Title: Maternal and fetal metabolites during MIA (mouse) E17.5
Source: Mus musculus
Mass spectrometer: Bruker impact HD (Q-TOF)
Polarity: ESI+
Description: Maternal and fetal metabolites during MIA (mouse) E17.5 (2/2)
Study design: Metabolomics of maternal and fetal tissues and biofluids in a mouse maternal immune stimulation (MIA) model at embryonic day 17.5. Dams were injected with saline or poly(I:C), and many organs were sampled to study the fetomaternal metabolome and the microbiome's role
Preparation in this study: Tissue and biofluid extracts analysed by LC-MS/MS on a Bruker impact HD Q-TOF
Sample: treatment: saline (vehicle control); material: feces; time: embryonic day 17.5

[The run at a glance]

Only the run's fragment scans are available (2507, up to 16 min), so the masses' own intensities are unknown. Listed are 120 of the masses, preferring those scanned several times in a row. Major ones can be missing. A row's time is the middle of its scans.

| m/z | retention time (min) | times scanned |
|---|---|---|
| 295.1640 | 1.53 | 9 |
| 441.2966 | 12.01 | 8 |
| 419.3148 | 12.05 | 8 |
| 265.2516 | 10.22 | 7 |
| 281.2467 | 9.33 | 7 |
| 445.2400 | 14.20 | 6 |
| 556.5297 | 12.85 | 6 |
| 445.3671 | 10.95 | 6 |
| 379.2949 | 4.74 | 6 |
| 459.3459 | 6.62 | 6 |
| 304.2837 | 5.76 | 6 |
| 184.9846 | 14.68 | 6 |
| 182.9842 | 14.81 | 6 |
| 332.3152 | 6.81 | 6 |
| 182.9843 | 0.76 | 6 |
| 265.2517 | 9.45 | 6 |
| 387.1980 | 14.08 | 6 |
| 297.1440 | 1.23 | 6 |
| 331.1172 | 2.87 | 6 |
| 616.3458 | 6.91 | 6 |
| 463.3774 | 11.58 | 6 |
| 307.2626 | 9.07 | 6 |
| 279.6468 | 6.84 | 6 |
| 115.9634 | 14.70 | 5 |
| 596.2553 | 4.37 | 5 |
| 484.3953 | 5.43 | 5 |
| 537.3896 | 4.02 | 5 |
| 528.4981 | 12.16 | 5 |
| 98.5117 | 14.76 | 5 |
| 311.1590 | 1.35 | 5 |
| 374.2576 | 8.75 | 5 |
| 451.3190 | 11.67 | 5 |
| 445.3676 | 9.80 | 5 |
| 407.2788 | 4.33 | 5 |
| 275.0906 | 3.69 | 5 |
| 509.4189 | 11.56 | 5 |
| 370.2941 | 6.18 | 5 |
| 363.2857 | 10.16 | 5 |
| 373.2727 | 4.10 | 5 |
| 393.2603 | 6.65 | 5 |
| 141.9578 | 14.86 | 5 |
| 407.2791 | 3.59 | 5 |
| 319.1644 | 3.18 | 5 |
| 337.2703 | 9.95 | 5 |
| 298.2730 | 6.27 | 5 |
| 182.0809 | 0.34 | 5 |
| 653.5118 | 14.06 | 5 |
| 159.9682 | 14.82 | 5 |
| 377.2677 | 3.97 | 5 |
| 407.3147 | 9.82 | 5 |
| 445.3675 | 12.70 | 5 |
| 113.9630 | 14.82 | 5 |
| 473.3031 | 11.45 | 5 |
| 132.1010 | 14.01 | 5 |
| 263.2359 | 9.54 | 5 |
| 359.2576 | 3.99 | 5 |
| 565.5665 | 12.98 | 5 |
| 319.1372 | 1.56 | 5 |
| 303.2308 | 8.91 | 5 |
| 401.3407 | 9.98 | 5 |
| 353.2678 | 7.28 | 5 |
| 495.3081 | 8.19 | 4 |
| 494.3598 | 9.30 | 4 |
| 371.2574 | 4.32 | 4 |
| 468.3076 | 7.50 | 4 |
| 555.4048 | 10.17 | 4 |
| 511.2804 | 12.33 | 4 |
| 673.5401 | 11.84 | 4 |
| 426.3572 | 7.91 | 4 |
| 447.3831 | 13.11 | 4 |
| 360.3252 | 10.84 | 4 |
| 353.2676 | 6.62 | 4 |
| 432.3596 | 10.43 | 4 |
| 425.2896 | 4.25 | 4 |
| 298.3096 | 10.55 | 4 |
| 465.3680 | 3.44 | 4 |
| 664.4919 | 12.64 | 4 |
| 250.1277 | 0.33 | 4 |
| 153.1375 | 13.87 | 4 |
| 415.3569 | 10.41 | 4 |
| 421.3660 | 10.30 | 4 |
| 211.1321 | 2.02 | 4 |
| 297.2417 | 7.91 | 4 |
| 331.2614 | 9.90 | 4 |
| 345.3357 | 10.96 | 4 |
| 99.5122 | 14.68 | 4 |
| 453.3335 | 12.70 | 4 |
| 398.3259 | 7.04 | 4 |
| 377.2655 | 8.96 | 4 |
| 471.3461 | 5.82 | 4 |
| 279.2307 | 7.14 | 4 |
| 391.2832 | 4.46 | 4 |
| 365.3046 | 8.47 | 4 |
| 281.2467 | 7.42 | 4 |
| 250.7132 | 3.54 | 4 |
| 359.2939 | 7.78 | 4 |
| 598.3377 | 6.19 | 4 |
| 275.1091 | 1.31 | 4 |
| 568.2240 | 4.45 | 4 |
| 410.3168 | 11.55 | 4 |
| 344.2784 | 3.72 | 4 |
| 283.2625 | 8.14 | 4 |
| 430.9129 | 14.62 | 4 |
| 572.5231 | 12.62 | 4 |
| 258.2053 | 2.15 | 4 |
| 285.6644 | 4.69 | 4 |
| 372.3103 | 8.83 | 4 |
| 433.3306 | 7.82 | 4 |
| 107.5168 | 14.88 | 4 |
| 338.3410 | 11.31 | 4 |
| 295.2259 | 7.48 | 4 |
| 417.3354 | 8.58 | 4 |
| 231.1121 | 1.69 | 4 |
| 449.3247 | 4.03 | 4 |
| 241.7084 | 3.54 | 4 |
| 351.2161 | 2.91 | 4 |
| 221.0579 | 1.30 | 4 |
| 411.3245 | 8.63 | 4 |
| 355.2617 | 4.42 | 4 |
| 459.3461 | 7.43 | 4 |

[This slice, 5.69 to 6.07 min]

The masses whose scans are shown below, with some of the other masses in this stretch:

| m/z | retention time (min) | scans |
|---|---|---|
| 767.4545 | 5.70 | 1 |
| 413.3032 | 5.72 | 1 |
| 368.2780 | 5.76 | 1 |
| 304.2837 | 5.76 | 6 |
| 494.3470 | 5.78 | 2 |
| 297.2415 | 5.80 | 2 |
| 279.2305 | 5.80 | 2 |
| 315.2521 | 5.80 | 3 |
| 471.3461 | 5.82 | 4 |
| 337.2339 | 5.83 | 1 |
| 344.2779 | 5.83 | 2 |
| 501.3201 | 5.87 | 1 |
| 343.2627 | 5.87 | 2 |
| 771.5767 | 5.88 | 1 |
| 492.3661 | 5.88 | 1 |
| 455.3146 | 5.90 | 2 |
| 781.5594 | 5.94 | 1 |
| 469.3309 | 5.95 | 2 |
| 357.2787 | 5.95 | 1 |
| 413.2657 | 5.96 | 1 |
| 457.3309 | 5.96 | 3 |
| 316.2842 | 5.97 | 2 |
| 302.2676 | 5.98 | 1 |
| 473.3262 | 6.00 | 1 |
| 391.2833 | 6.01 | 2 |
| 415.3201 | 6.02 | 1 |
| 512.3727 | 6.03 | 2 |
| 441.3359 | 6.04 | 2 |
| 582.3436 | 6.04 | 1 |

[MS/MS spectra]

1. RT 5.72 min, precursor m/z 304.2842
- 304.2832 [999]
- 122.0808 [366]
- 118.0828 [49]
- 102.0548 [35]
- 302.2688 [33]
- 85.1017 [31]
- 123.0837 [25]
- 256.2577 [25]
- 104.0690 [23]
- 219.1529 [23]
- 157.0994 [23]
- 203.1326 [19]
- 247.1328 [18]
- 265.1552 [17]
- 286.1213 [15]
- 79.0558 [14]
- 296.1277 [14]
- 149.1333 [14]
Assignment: The ion is C17H38NO3+. (p = 0.92).
Peaks: 85.1017 C6H13+; 102.0548 C4H8NO2+; 122.0808 C4H12NO3+; 304.2832 C17H38NO3+ (precursor)

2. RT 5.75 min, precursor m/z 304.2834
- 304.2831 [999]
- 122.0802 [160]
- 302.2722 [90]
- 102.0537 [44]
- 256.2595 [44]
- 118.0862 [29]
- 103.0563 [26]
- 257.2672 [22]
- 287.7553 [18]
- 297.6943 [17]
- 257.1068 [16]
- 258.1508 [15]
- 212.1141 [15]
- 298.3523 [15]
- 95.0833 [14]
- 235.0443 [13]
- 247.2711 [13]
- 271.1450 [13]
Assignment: Tentative composition C17H38NO3+. (p = 0.58).
Peaks: 102.0537 C4H8NO2+; 118.0862 C5H12NO2+; 122.0802 C4H12NO3+; 304.2831 C17H38NO3+ (precursor)

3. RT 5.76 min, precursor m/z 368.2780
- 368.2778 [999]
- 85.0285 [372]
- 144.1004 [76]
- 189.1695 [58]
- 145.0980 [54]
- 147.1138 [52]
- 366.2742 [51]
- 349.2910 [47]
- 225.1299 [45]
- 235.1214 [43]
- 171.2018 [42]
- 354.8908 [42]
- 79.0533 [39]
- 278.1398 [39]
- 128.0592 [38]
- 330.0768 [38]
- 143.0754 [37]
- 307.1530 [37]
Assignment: Tentative composition C21H38NO4+.

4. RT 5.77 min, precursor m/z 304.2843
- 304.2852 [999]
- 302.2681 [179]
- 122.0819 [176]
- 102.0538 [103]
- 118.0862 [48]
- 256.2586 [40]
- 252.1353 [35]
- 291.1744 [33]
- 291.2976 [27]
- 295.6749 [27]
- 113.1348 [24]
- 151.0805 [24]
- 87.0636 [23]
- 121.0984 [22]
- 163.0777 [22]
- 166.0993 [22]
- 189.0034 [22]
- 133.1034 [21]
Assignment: Tentative composition C17H38NO3+.

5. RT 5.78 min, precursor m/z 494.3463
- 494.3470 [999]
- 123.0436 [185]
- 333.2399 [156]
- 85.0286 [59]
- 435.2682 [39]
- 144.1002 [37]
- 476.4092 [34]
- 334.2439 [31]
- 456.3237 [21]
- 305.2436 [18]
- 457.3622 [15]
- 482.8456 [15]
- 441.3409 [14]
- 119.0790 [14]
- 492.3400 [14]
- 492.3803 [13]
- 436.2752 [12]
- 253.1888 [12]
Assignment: Tentative composition C28H48NO6+. (p = 0.81).
Peaks: 85.0286 C4H5O2+; 123.0436 C7H7O2+; 333.2399 C21H33O3+; 494.3470 C28H48NO6+ (precursor)

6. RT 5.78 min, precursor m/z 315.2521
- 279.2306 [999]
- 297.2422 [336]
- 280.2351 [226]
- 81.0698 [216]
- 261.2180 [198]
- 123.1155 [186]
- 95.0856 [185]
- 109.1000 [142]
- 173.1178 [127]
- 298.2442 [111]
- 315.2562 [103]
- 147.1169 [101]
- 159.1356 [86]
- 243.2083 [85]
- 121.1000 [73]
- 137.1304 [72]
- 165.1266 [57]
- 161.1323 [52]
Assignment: The ion is C18H35O4+. (p = 1.00).
Peaks: 81.0698 C6H9+; 95.0856 C7H11+; 109.1000 C8H13+; 121.1000 C9H13+; 123.1155 C9H15+; 147.1169 C11H15+; 161.1323 C12H17+; 165.1266 C11H17O+; 279.2306 C18H31O2+ loss of 2 H2O; 297.2422 C18H33O3+ loss of H2O

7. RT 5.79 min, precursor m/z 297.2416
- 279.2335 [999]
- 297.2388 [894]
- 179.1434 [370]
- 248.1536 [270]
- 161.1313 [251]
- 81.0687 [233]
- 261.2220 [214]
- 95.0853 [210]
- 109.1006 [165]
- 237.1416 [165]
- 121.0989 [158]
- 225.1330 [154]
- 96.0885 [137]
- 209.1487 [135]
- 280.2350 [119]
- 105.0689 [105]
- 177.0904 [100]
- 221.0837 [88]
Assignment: By mass alone: 109.1006 C8H13+, 95.0853 C7H11+.

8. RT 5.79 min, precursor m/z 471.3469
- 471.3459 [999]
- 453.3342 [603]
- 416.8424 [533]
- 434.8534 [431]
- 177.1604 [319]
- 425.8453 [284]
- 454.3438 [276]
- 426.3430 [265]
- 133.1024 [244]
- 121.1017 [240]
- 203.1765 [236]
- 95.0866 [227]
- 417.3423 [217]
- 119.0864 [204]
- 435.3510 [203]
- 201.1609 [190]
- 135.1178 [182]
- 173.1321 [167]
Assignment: The ion is C30H47O4+. A better scan would help confirm this.

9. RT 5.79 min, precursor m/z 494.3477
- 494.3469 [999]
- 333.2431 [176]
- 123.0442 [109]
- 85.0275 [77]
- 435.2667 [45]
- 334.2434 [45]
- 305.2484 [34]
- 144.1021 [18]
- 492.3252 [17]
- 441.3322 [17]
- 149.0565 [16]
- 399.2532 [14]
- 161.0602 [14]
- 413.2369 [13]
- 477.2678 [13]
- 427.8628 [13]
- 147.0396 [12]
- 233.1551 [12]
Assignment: Lipid: CAR 21:4;O2 (C28H47NO6, [M+H]+). The places of the oxygens and of any double bond are not determined.
Peaks: 85.0275 C4H5O2+; 123.0442 C7H7O2+; 144.1021 C7H14NO2+; 399.2532 C25H35O4+; 494.3469 C28H48NO6+ (precursor)

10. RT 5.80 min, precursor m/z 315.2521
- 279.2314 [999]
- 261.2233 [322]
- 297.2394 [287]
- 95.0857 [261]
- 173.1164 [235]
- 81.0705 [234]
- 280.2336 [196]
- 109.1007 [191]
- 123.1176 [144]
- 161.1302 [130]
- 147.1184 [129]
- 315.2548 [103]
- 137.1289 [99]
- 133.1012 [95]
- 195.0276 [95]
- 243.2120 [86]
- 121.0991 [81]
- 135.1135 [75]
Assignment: The ion is C18H35O4+. Another ion of the same compound would help confirm this. (p = 0.96).
Peaks: 81.0705 C6H9+; 95.0857 C7H11+; 109.1007 C8H13+; 133.1012 C10H13+; 173.1164 C9H17O3+; 279.2314 C18H31O2+ loss of 2 H2O; 315.2548 C18H35O4+ (precursor)

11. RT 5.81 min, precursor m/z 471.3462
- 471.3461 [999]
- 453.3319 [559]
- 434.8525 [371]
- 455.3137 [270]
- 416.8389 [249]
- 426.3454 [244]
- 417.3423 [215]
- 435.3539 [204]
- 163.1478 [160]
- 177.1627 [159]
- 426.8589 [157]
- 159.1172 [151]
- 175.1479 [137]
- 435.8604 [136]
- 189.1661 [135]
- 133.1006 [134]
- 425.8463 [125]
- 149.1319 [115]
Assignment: The ion is C30H47O4+.

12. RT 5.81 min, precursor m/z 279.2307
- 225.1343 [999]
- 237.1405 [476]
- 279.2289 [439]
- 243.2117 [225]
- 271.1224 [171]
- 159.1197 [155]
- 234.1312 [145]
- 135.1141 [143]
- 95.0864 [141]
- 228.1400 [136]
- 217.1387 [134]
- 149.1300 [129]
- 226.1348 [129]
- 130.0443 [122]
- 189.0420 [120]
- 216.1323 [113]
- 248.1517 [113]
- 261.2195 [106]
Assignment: Tentative composition C18H31O2+. Much of the strong signal is not assigned to this ion.

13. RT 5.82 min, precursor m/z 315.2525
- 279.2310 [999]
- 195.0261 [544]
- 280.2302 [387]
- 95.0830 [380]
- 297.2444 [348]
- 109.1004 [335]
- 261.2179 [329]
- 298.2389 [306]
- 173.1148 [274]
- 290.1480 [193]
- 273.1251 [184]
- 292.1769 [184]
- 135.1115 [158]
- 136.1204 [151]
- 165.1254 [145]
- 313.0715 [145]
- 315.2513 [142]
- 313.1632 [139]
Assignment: The ion is C18H35O4+. Much of the strong signal is not assigned to this ion.

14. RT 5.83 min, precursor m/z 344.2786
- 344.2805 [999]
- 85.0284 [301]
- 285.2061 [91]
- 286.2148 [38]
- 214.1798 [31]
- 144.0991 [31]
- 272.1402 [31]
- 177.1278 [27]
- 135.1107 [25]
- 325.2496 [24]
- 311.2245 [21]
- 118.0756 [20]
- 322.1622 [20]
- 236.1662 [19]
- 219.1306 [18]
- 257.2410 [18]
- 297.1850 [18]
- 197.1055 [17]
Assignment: By mass alone: 85.0284 C4H5O2+. Tentative formulas, best first: C19H38NO4+, score 0.26. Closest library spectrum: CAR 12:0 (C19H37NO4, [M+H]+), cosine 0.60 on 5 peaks; too weak to name it.

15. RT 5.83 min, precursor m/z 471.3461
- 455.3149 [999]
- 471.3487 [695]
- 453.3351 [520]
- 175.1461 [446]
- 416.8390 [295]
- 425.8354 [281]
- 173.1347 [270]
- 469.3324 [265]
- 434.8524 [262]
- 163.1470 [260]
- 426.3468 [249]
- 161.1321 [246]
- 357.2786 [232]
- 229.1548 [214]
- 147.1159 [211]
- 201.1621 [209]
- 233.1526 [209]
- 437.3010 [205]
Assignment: Losses from the precursor: H2O to 453.3351. By mass alone: 163.1470 C12H19+, 161.1321 C12H17+, 147.1159 C11H15+.

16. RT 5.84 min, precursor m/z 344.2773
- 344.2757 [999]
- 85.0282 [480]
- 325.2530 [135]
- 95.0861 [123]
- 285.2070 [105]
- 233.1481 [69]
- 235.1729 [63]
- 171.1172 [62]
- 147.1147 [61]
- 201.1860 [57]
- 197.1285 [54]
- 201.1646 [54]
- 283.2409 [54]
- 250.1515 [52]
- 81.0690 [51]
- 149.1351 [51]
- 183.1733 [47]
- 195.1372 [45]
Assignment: By mass alone: 85.0282 C4H5O2+, 81.0690 C6H9+. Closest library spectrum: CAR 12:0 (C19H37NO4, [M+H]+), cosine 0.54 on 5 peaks; too weak to name it.

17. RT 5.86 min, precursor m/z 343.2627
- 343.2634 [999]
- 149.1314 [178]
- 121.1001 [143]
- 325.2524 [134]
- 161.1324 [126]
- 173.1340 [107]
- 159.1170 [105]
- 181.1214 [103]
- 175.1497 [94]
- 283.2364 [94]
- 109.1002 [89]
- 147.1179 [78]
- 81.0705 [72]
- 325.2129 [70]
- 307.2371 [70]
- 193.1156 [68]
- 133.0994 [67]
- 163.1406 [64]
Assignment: The ion is C23H35O2+.

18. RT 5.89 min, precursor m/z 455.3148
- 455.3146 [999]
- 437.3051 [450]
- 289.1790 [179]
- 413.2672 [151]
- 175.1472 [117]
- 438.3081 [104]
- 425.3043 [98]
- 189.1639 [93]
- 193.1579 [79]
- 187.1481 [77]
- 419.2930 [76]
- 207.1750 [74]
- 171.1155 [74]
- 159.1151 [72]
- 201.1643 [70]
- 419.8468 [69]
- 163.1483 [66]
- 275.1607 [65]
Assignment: The ion is C29H43O4+. (p = 1.00).
Peaks: 163.1483 C12H19+; 171.1155 C13H15+; 175.1472 C13H19+; 187.1481 C14H19+; 189.1639 C14H21+; 193.1579 C13H21O+; 289.1790 C18H25O3+; 413.2672 C26H37O4+ loss of C3H6; 419.2930 C29H39O2+ loss of 2 H2O; 425.3043 C28H41O3+ loss of CH2O; 437.3051 C29H41O3+ loss of H2O; 455.3146 C29H43O4+ (precursor)

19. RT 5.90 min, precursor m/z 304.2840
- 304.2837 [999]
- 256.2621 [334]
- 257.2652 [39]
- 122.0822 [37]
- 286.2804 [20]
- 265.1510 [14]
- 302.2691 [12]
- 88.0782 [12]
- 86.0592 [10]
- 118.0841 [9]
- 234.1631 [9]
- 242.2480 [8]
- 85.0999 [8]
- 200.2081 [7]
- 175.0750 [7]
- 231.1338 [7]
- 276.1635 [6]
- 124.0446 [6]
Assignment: Likely formula C17H37NO3 ([M+H]+, ion C17H38NO3+). A better scan would help confirm this. (p = 0.74).
Peaks: 256.2621 C16H34NO+ loss of CH4O2; 304.2837 C17H38NO3+ (precursor)

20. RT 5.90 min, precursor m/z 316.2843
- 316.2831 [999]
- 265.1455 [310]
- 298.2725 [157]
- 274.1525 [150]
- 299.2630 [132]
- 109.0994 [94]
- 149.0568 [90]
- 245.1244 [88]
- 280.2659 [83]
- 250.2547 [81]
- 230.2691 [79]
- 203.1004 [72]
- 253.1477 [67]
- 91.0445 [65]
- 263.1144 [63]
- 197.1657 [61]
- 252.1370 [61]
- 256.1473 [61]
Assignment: Tentative composition C18H38NO3+.

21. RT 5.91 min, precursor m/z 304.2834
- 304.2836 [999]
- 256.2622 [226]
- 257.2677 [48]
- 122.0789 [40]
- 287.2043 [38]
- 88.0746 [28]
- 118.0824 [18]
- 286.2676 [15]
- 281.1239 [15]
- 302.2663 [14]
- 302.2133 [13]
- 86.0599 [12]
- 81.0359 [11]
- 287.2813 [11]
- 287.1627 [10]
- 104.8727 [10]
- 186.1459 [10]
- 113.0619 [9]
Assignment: Tentative composition C17H38NO3+. (p = 0.62).
Peaks: 86.0599 C4H8NO+; 88.0746 C4H10NO+; 256.2622 C16H34NO+ loss of CH4O2; 304.2836 C17H38NO3+ (precursor)

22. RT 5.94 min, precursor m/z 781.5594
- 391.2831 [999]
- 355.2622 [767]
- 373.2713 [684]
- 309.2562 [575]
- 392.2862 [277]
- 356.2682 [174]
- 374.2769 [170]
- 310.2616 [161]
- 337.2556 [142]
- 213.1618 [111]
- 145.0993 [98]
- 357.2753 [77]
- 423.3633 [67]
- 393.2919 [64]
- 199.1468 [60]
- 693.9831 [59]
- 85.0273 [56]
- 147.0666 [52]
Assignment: The ion is C48H77O8+. (p = 1.00).
Peaks: 85.0273 C4H5O2+; 199.1468 C15H19+; 309.2562 C23H33+; 337.2556 C17H37O6+; 355.2622 C24H35O2+; 373.2713 C24H37O3+; 391.2831 C24H39O4+

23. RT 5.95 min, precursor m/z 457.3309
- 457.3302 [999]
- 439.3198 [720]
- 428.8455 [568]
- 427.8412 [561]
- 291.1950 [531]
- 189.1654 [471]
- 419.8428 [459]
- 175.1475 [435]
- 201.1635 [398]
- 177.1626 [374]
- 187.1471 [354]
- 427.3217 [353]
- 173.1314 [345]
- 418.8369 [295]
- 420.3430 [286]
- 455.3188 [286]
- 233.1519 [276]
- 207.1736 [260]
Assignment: The ion is C29H45O4+. (p = 0.99).
Peaks: 173.1314 C13H17+; 175.1475 C13H19+; 177.1626 C13H21+; 187.1471 C14H19+; 201.1635 C15H21+; 207.1736 C14H23O+; 233.1519 C15H21O2+; 291.1950 C18H27O3+; 439.3198 C29H43O3+ loss of H2O; 457.3302 C29H45O4+ (precursor)

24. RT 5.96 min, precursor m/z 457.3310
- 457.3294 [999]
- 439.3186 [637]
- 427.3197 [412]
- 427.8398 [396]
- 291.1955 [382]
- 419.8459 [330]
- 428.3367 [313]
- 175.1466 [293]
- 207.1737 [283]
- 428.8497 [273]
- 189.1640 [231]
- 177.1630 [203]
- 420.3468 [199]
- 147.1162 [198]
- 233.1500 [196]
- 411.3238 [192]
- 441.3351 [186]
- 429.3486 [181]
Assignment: The ion is C29H45O4+.

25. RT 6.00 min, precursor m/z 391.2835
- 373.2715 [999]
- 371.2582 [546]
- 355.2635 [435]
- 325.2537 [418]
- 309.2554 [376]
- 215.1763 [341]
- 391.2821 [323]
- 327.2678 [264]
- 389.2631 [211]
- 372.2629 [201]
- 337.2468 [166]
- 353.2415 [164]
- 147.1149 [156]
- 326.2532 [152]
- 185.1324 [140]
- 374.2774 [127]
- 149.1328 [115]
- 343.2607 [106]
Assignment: The ion is C24H39O4+. (p = 0.98). Likely class: Steroids and steroid derivatives. A better scan would help confirm this.
Peaks: 149.1328 C11H17+; 185.1324 C14H17+; 309.2554 C23H33+; 327.2678 C23H35O+ loss of CH2O2 + H2O; 343.2607 C23H35O2+ loss of CH4O2; 355.2635 C24H35O2+ loss of 2 H2O; 373.2715 C24H37O3+ loss of H2O; 391.2821 C24H39O4+ (precursor)

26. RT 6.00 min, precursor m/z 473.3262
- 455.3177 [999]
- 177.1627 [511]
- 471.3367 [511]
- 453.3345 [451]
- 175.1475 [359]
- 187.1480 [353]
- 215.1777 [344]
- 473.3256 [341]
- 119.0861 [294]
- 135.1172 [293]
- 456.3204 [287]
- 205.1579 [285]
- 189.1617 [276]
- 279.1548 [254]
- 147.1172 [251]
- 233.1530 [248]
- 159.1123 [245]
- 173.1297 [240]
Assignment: The ion is C29H45O5+.

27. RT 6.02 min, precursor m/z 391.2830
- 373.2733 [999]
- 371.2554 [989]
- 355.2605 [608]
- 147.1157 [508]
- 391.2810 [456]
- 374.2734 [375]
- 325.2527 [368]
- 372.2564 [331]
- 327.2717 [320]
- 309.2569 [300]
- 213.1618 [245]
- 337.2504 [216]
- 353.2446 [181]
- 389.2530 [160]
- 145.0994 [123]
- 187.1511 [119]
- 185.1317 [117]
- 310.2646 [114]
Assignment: The ion is C24H39O4+. (p = 1.00).
Peaks: 147.1157 C11H15+; 185.1317 C14H17+; 309.2569 C23H33+; 310.2646 C23H34+•; 325.2527 C23H33O+; 337.2504 C24H33O+ loss of 3 H2O; 355.2605 C24H35O2+ loss of 2 H2O; 373.2733 C24H37O3+ loss of H2O; 391.2810 C24H39O4+ (precursor)
Ranked candidates for C24H38O4 [M+H]+: 0.10 12-Ketolithocholic acid, CC(CCC(=O)O)C1CCC2C3CCC4CC(O)CCC4(C)C3CC(=O)C12C; 0.10 3beta-Hydroxy-11-oxo-5beta-cholan-24-oic Acid, CC(CCC(=O)O)C1CCC2C3CCC4CC(O)CCC4(C)C3C(=O)CC12C; 0.05 3a,7k-chenodeoxy-cholic-acid, CC(CCC(=O)O)C1CCC2C3C(=O)CC4CC(O)CCC4(C)C3CCC12C; 0.75 none of these

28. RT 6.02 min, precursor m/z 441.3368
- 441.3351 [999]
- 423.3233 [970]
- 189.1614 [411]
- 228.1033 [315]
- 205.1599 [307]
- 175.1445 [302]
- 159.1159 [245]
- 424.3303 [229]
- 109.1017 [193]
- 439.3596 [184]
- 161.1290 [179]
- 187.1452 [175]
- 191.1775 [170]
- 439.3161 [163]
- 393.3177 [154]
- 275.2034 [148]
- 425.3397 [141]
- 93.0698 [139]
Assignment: Tentative composition C29H45O3+.

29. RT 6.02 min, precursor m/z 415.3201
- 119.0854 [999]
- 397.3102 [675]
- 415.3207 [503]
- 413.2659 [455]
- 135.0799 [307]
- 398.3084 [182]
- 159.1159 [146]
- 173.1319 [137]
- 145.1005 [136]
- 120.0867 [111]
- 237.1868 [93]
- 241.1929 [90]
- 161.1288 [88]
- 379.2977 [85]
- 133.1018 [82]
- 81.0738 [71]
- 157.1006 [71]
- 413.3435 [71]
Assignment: The ion is C27H43O3+. (p = 0.99).
Peaks: 119.0854 C9H11+; 135.0799 C9H11O+; 145.1005 C11H13+; 157.1006 C12H13+; 159.1159 C12H15+; 173.1319 C13H17+; 379.2977 C27H39O+ loss of 2 H2O; 397.3102 C27H41O2+ loss of H2O; 415.3207 C27H43O3+ (precursor)
Ranked candidates for C27H42O3 [M+H]+: 0.10 delta7-Dafachronic acid, CC(CCCC(C)C1CCC2C3=CCC4CC(=O)CCC4(C)C3CCC21C)C(=O)O; 0.03 CCC1(C)CCCC2(C)C1CCC1(C)C2CC(O)C2(C)C3=C(CCC12)C(C)OC3=O; 0.87 none of these

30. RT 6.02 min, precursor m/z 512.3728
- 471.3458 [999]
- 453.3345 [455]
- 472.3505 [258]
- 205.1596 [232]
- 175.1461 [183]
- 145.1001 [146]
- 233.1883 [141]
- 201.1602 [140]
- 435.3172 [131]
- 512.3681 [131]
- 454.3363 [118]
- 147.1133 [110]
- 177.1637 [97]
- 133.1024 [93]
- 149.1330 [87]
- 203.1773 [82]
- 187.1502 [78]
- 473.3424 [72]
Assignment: Tentative composition C32H50NO4+. Another ion of the same compound would help confirm this. (p = 0.78).
Peaks: 145.1001 C11H13+; 177.1637 C13H21+; 233.1883 C16H25O+; 453.3345 C30H45O3+ loss of C2H5NO; 471.3458 C30H47O4+ loss of C2H3N; 512.3681 C32H50NO4+ (precursor)

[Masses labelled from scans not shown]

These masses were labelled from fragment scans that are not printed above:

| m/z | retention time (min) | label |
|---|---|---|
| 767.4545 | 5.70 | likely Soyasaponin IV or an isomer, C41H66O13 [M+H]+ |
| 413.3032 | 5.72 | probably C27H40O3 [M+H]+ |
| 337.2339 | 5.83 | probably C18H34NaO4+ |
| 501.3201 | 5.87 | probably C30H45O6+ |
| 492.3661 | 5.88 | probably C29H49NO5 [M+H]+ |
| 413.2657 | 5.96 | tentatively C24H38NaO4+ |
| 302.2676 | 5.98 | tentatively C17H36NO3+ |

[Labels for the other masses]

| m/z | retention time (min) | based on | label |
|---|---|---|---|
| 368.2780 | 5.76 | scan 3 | tentatively C21H38NO4+ |
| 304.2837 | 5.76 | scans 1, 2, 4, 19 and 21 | probably C17H37NO3 [M+H]+ |
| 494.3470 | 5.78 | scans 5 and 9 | CAR 21:4;O2, C28H47NO6 [M+H]+ |
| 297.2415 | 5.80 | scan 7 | unassigned |
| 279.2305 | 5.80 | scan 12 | tentatively C18H31O2+ (the spectrum may be mixed) |
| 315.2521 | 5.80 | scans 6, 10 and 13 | C18H35O4+ |
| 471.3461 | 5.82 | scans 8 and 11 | probably C30H47O4+ |
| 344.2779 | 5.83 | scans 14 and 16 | unassigned |
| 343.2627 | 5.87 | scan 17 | probably C23H35O2+ |
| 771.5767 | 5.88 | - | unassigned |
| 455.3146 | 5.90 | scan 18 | C29H43O4+ |
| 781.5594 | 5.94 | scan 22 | C48H77O8+ |
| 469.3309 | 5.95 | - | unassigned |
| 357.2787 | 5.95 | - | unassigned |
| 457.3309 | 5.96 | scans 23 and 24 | C29H45O4+ |
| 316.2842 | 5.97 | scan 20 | tentatively C18H38NO3+ |
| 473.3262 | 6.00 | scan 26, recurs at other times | probably C29H45O5+ (perhaps background, or a peak's tail) |
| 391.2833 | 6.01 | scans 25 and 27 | probably C24H39O4+ |
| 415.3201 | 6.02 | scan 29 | C27H43O3+ |
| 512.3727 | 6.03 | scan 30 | tentatively C32H50NO4+ |
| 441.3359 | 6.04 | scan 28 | tentatively C29H45O3+ |
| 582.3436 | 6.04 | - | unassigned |